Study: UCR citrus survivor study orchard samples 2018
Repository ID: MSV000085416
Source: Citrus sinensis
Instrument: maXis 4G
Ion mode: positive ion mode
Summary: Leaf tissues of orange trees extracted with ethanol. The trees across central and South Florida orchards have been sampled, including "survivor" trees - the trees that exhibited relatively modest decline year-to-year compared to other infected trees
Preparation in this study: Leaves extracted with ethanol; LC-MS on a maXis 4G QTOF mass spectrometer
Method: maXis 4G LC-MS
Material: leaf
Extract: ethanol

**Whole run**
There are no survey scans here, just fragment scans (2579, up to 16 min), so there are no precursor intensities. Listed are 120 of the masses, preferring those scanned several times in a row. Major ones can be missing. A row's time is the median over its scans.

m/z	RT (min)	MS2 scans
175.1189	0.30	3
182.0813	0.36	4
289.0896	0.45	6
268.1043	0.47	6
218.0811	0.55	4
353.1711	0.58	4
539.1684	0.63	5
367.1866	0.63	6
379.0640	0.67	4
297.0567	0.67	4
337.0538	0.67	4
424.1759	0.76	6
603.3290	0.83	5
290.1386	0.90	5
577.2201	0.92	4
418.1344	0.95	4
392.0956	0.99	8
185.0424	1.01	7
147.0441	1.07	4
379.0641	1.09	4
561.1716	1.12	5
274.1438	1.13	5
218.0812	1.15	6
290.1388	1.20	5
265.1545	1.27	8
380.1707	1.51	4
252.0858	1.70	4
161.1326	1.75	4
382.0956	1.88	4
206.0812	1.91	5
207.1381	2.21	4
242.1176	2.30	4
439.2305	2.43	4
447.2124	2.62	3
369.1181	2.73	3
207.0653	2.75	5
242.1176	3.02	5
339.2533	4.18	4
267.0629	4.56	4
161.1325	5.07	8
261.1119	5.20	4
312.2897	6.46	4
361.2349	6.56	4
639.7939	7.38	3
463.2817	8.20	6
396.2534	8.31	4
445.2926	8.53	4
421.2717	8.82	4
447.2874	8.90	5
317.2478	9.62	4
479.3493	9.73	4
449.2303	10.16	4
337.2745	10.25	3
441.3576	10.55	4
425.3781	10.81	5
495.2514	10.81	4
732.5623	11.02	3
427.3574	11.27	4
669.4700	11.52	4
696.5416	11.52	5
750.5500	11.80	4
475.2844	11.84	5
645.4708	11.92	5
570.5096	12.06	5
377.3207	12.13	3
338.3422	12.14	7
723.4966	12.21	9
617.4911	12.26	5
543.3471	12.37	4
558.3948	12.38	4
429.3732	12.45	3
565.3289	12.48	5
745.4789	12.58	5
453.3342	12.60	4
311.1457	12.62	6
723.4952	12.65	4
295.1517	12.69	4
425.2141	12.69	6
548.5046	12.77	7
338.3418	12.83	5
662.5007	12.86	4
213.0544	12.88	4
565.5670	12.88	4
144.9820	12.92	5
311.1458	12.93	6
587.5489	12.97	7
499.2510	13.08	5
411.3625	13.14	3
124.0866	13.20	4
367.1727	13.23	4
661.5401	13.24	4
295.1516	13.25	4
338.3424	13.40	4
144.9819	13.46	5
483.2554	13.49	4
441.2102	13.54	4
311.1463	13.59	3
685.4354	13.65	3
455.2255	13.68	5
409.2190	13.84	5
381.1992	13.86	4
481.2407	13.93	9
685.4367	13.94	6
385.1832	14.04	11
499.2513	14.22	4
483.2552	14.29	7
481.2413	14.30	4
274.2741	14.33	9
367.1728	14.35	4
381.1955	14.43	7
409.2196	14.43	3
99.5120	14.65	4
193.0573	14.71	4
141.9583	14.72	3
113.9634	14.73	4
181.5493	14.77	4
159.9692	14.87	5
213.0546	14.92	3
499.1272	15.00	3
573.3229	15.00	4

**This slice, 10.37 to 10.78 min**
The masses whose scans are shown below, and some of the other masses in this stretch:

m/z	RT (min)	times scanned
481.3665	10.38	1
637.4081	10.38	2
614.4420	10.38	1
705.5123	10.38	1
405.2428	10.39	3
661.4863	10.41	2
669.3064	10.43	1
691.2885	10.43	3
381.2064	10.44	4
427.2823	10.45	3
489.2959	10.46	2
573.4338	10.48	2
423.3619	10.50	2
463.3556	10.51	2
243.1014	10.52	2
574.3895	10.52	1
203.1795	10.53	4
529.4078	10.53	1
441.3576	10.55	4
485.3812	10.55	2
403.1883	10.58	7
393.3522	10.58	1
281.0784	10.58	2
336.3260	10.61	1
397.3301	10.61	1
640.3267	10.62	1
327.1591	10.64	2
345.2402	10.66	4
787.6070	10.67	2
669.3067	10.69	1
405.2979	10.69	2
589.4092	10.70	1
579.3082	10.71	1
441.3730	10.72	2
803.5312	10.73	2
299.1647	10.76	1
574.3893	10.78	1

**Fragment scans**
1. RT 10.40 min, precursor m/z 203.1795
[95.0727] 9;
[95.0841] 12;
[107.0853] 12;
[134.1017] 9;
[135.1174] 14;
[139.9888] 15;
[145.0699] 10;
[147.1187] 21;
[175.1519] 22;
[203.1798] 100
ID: Composition C15H23+; not identified further.

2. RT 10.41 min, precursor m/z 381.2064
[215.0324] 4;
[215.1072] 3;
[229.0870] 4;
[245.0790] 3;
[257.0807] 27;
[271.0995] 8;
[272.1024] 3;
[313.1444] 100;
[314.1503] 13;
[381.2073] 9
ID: Ion C24H29O4+, likely [M+H]+ of C24H28O4; structure open.
Possible structures for C24H28O4 [M+H]+ (probability): Ponfolin, C=CC(C)(C)Oc1c2c(c(C(C)(C)C=C)c3oc(=O)ccc13)OC(C)(C)C=C2 (48%); Clausarin, C=CC(C)(C)c1cc2c(O)c3c(c(C(C)(C)C=C)c2oc1=O)OC(C)(C)C=C3 (6%); other (46%)
Assigned peaks: 257.0807 C15H13O4+; 313.1444 C19H21O4+ loss of C5H8; 381.2073 C24H29O4+ (precursor)

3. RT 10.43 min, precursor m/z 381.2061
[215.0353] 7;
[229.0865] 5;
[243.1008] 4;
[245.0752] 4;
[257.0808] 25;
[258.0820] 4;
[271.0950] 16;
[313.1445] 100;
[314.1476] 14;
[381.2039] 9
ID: Ion C24H29O4+, likely [M+H]+ of C24H28O4; structure open. Class: Coumarins and derivatives.
Possible structures for C24H28O4 [M+H]+ (probability): Ponfolin, C=CC(C)(C)Oc1c2c(c(C(C)(C)C=C)c3oc(=O)ccc13)OC(C)(C)C=C2 (48%); Clausarin, C=CC(C)(C)c1cc2c(O)c3c(c(C(C)(C)C=C)c2oc1=O)OC(C)(C)C=C3 (6%); other (46%)
Assigned peaks: 229.0865 C14H13O3+; 243.1008 C15H15O3+; 257.0808 C15H13O4+; 271.0950 C16H15O4+; 313.1445 C19H21O4+ loss of C5H8; 381.2039 C24H29O4+ (precursor)

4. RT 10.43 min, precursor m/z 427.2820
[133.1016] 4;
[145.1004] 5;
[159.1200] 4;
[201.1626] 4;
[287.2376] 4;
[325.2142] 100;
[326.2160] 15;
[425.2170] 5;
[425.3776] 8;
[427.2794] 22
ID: Ion C25H40NaO4+, likely [M+Na]+ of C25H40O4; structure open.
Possible structures for C25H40O4 [M+Na]+ (probability): CCC(C)C(=O)OC1CC(C)CC2C(C)=CC(C)C(CCC3CCCC(=O)O3)C12 (6%); CCC(C)C(=O)OC12CC3CC(C4(O)CCCC4)(C1)CC(C1(O)CCCC1)(C3)C2 (4%); other (90%)
Assigned peaks: 145.1004 C11H13+; 325.2142 C20H30NaO2+; 427.2794 C25H40NaO4+ (precursor)

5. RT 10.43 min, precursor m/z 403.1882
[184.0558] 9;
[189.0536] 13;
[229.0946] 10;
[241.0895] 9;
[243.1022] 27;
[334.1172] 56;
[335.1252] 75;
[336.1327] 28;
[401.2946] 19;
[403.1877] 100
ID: Best ion formula, uncertain: C24H28NaO4+.
Assigned peaks: 189.0536 C11H9O3+; 243.1022 C15H15O3+; 334.1172 C19H19NaO4+•; 335.1252 C19H20NaO4+ loss of C5H8; 336.1327 C19H21NaO4+•; 403.1877 C24H28NaO4+ (precursor)

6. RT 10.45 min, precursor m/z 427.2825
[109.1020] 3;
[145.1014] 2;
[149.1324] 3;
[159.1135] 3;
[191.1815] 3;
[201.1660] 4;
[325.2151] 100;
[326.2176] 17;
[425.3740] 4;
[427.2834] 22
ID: Ion C25H40NaO4+, likely [M+Na]+ of C25H40O4; structure open.
Possible structures for C25H40O4 [M+Na]+ (probability): CCC(C)C(=O)OC1CC(C)CC2C(C)=CC(C)C(CCC3CCCC(=O)O3)C12 (6%); CCC(C)C(=O)OC12CC3CC(C4(O)CCCC4)(C1)CC(C1(O)CCCC1)(C3)C2 (4%); other (90%)

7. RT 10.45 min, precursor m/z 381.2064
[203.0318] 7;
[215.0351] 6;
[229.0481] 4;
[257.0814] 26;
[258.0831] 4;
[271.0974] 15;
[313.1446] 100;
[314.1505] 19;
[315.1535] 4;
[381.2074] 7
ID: Ion C24H29O4+, likely [M+H]+ of C24H28O4; structure open. This scan alone may not settle the call.
Assigned peaks: 257.0814 C15H13O4+; 271.0974 C16H15O4+; 313.1446 C19H21O4+ loss of C5H8; 381.2074 C24H29O4+ (precursor)

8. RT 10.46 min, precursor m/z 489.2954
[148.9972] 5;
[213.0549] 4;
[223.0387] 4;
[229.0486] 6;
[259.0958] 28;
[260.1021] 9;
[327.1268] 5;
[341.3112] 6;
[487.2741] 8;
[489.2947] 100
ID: Best ion formula, uncertain: C27H41N2O6+. This scan alone may not settle the call.
Assigned peaks: 213.0549 C13H9O3+; 229.0486 C13H9O4+; 259.0958 C15H15O4+; 489.2947 C27H41N2O6+ (precursor)

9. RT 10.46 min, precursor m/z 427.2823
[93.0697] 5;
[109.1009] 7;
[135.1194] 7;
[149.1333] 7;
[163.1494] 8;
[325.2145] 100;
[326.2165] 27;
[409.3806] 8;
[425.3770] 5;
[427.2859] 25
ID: Ion C25H40NaO4+, likely [M+Na]+ of C25H40O4; structure open.
Possible structures for C25H40O4 [M+Na]+ (probability): CCC(C)C(=O)OC1CC(C)CC2C(C)=CC(C)C(CCC3CCCC(=O)O3)C12 (6%); CCC(C)C(=O)OC12CC3CC(C4(O)CCCC4)(C1)CC(C1(O)CCCC1)(C3)C2 (4%); other (90%)
Assigned peaks: 93.0697 C7H9+; 109.1009 C8H13+; 149.1333 C11H17+; 427.2859 C25H40NaO4+ (precursor)

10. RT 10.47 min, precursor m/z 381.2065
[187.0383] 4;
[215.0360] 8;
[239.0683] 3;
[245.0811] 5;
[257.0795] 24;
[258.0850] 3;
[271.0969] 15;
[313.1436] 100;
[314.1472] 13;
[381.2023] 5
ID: Ion C24H29O4+, likely [M+H]+ of C24H28O4; structure open. Class: Coumarins and derivatives.
Possible structures for C24H28O4 [M+H]+ (probability): Ponfolin, C=CC(C)(C)Oc1c2c(c(C(C)(C)C=C)c3oc(=O)ccc13)OC(C)(C)C=C2 (48%); Clausarin, C=CC(C)(C)c1cc2c(O)c3c(c(C(C)(C)C=C)c2oc1=O)OC(C)(C)C=C3 (6%); other (46%)
Assigned peaks: 245.0811 C14H13O4+; 257.0795 C15H13O4+; 271.0969 C16H15O4+; 313.1436 C19H21O4+ loss of C5H8; 381.2023 C24H29O4+ (precursor)

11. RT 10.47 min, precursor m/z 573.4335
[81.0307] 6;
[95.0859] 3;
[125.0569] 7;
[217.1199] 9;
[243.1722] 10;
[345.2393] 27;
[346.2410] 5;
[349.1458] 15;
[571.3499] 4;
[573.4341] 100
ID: Best ion formula, uncertain: C30H62NaO8+. This ion alone may not settle the call.

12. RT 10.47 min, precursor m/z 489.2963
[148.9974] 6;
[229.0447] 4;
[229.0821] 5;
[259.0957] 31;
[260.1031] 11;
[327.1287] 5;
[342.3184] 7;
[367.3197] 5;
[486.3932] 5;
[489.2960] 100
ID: Best ion formula, uncertain: C27H41N2O6+. This scan alone may not settle the call.
Assigned peaks: 229.0447 C8H9N2O6+; 229.0821 C9H13N2O5+; 259.0957 C15H15O4+; 260.1031 C15H16O4+•; 489.2960 C27H41N2O6+ (precursor)

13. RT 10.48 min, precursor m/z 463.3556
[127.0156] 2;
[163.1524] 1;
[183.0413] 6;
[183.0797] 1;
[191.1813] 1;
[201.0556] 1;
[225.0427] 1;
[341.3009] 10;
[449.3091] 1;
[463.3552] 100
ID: Best ion formula, uncertain: C30H48NaO2+. This ion alone may not settle the call.

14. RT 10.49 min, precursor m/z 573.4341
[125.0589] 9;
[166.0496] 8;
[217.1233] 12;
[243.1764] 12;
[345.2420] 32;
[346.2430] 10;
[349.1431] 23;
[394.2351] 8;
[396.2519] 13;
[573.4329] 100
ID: Best ion formula, uncertain: C30H62NaO8+. This ion alone may not settle the call.

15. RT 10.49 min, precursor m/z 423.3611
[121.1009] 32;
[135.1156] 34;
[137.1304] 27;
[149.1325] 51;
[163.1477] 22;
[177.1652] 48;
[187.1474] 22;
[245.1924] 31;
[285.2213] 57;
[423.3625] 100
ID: Composition C30H47O+; not identified further. This scan alone may not settle the call.

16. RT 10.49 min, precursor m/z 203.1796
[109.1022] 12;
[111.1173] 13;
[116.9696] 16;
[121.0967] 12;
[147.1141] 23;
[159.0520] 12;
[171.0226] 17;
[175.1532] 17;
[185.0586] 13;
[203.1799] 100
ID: Best ion formula, uncertain: C15H23+.

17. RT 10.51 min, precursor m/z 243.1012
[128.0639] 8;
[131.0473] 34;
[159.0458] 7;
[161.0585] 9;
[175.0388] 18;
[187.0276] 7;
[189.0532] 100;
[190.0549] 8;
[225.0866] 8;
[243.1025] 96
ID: Ion C15H15O3+, likely [M+H]+ of C15H14O3; structure open.

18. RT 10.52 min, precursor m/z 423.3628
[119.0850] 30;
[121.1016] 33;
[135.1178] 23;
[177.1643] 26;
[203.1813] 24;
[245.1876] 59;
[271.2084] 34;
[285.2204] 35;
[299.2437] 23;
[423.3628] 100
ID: Best ion formula, uncertain: C30H47O+. This scan alone may not settle the call.

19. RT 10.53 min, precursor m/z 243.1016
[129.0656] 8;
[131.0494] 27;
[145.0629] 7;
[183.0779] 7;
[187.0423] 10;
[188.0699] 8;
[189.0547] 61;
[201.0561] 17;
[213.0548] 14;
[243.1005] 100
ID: Composition C15H15O3+; not identified further. Class: Coumarins and derivatives.
Possible structures (probability): Auraptenol, C=C(C)C(O)Cc1c(OC)ccc2ccc(=O)oc12 as [M+H-H2O]+ (20%); Micromarin F, COc1ccc2ccc(=O)oc2c1CC=C(C)CO as [M+H-H2O]+ (7%); C=C(C)C1Cc2c(ccc3c(C)cc(=O)oc23)O1 as [M+H]+ (4%); 7-methoxy-8-[(1Z,3E)-penta-1,3-dienyl]chromen-2-one, CC=CC=Cc1c(OC)ccc2ccc(=O)oc12 as [M+H]+ (3%); other (66%)
Assigned peaks: 131.0494 C9H7O+; 189.0547 C11H9O3+ loss of C4H6; 213.0548 C13H9O3+ loss of C2H6; 243.1005 C15H15O3+ (precursor)

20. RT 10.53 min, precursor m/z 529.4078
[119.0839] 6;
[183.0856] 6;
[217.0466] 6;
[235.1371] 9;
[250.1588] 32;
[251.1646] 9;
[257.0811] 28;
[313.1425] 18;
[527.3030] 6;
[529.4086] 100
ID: No annotation.

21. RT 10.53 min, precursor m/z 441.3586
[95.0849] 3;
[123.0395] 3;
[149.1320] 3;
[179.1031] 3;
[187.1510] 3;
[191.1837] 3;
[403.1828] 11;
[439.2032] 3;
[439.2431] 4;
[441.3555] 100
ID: Fragments with one fitting formula: 149.1320 C11H17+, 95.0849 C7H11+.

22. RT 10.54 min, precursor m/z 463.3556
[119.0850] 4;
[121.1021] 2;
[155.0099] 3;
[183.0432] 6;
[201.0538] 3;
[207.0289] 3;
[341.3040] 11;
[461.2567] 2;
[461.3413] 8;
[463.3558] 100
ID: Fragments with one fitting formula: 119.0850 C9H11+.

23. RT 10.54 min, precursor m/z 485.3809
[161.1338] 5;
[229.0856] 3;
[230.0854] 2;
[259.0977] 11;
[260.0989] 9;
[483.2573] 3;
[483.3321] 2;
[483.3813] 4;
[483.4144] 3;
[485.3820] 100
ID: Best ion formula, uncertain: C26H54NaO6+. This ion alone may not settle the call.

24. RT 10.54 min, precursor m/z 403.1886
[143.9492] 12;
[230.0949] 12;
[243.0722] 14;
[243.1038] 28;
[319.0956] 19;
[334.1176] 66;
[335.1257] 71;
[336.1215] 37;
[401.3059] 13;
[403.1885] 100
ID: Best ion formula, uncertain: C24H28NaO4+.

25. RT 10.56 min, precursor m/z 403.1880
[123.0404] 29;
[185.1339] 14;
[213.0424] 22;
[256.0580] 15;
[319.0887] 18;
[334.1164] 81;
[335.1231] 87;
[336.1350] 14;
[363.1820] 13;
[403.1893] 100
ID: Best ion formula, uncertain: C24H28NaO4+.

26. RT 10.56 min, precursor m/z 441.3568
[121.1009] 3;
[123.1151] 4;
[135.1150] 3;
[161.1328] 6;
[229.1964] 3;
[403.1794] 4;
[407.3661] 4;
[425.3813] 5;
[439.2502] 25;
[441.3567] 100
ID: Fragments with one fitting formula: 161.1328 C12H17+, 121.1009 C9H13+.

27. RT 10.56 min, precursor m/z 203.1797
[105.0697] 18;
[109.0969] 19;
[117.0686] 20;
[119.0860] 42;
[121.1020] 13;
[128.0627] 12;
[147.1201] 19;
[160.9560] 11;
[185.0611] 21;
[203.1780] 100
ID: Composition C15H23+; not identified further.

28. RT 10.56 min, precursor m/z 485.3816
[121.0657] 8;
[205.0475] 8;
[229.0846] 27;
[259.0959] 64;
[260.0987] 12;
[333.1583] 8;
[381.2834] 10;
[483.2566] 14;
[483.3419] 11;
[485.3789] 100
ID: Best ion formula, uncertain: C26H54NaO6+. This ion alone may not settle the call.

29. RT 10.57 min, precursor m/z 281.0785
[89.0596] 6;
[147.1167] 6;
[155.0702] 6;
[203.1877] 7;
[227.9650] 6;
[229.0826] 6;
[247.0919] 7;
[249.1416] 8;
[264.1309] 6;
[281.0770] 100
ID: Best ion formula, uncertain: C15H14NaO4+. This scan alone may not settle the call.

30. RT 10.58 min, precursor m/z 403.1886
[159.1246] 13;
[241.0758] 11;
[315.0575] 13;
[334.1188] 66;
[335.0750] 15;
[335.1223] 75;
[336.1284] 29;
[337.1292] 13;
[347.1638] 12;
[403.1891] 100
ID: Best ion formula, uncertain: C24H28NaO4+. This scan alone may not settle the call.

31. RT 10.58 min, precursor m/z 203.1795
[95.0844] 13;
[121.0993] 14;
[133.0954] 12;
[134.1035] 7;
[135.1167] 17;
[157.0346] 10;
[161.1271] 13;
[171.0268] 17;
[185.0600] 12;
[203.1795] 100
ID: Best ion formula, uncertain: C15H23+.

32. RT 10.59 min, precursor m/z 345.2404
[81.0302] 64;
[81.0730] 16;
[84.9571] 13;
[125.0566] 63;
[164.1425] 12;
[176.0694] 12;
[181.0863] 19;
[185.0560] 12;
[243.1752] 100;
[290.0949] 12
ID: Best ion formula, uncertain: C20H34NaO3+.
Assigned peaks: 81.0302 C3H6NaO+; 125.0566 C5H10NaO2+; 181.0863 C10H13O3+; 243.1752 C17H23O+

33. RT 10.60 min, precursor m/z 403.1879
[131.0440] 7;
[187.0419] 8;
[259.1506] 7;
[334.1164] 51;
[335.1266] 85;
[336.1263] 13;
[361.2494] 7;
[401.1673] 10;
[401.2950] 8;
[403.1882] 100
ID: Ion C24H28NaO4+, likely [M+Na]+ of C24H28O4; structure open.

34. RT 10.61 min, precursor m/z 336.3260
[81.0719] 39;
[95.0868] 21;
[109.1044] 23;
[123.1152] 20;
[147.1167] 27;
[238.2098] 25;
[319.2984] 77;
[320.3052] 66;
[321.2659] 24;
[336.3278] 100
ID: Composition C22H42NO+; not identified further.

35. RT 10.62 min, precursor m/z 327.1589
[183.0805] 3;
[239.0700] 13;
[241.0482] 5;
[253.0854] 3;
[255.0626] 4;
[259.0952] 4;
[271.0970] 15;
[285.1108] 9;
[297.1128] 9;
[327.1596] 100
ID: Ion C20H23O4+, likely [M+H]+ of C20H22O4; structure open.
Possible structures for C20H22O4 [M+H]+ (probability): Dentatin, C=CC(C)(C)c1c2c(c(OC)c3ccc(=O)oc13)C=CC(C)(C)O2 (29%); C=CC(C)(C)c1c(OC)c2c(c3ccc(=O)oc13)OC(C)(C)C=C2 (17%); other (54%)
Assigned peaks: 183.0805 C13H11O+; 239.0700 C15H11O3+ loss of C5H12O; 253.0854 C16H13O3+ loss of C4H10O; 259.0952 C15H15O4+ loss of C5H8; 271.0970 C16H15O4+ loss of C4H8; 285.1108 C17H17O4+ loss of C3H6; 297.1128 C18H17O4+ loss of C2H6; 327.1596 C20H23O4+ (precursor)

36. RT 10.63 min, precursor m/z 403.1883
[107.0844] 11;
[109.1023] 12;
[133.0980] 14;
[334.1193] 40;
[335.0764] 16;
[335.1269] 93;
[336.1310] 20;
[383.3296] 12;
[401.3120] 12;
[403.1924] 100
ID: Losses from the precursor: C5H8 to 335.1269.

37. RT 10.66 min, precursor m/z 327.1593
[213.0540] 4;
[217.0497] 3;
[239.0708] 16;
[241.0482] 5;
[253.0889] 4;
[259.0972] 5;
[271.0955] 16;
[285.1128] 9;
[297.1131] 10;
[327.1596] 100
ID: Ion C20H23O4+, likely [M+H]+ of C20H22O4; structure open.
Possible structures for C20H22O4 [M+H]+ (probability): Dentatin, C=CC(C)(C)c1c2c(c(OC)c3ccc(=O)oc13)C=CC(C)(C)O2 (29%); C=CC(C)(C)c1c(OC)c2c(c3ccc(=O)oc13)OC(C)(C)C=C2 (17%); other (54%)
Assigned peaks: 213.0540 C13H9O3+; 217.0497 C12H9O4+; 239.0708 C15H11O3+ loss of C5H12O; 259.0972 C15H15O4+ loss of C5H8; 271.0955 C16H15O4+ loss of C4H8; 285.1128 C17H17O4+ loss of C3H6; 297.1131 C18H17O4+ loss of C2H6; 327.1596 C20H23O4+ (precursor)

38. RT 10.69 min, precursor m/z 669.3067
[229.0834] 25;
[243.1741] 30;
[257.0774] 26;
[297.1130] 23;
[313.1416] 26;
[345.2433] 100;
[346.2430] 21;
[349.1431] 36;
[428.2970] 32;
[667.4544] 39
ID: Unknown.

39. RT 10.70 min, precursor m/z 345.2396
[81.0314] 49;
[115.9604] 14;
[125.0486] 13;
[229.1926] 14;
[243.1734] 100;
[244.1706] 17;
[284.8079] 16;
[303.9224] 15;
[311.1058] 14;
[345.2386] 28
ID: Best ion formula, uncertain: C20H34NaO3+.

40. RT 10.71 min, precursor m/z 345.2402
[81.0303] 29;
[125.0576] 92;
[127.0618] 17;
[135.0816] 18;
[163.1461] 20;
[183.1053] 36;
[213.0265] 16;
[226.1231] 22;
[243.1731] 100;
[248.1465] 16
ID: Best ion formula, uncertain: C20H34NaO3+.

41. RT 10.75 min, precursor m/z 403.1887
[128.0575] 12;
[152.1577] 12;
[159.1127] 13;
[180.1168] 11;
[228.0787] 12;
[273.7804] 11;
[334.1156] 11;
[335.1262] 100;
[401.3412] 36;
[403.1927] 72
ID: Losses from the precursor: C5H8 to 335.1262. Fragments with one fitting formula: 159.1127 C7H15N2O2+.

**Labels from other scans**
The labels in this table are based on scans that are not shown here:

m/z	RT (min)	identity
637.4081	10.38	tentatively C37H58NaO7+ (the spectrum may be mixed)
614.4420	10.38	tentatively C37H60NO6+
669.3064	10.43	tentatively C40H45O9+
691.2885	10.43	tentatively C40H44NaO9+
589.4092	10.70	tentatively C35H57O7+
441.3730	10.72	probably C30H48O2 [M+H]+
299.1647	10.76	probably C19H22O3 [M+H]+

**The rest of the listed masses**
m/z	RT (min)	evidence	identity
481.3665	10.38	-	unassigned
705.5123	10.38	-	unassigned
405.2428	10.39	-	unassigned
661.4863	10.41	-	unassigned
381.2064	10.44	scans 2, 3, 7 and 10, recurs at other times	probably C24H28O4 [M+H]+ (perhaps background, or a peak's tail)
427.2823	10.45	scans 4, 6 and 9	probably C25H40O4 [M+Na]+
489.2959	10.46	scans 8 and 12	tentatively C27H41N2O6+
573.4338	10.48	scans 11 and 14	tentatively C30H62NaO8+
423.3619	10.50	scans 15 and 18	probably C30H47O+
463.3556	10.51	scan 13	tentatively C30H48NaO2+
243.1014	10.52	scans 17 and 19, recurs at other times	probably C15H14O3 [M+H]+ (perhaps background, or a peak's tail)
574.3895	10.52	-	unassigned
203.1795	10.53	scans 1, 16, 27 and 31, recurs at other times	probably C15H23+ (perhaps background, or a peak's tail)
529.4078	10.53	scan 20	unassigned
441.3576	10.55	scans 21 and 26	unassigned
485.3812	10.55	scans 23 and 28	tentatively C26H54NaO6+
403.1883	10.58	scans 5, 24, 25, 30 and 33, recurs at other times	probably C24H28O4 [M+Na]+ (perhaps background, or a peak's tail)
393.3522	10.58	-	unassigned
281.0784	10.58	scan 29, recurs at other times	tentatively C15H14NaO4+ (perhaps background, or a peak's tail)
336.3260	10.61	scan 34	probably C22H42NO+
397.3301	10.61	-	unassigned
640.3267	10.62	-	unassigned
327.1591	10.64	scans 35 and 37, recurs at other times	probably C20H22O4 [M+H]+ (perhaps background, or a peak's tail)
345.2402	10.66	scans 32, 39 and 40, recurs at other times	tentatively C20H34NaO3+ (perhaps background, or a peak's tail)
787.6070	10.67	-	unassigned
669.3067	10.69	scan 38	unassigned
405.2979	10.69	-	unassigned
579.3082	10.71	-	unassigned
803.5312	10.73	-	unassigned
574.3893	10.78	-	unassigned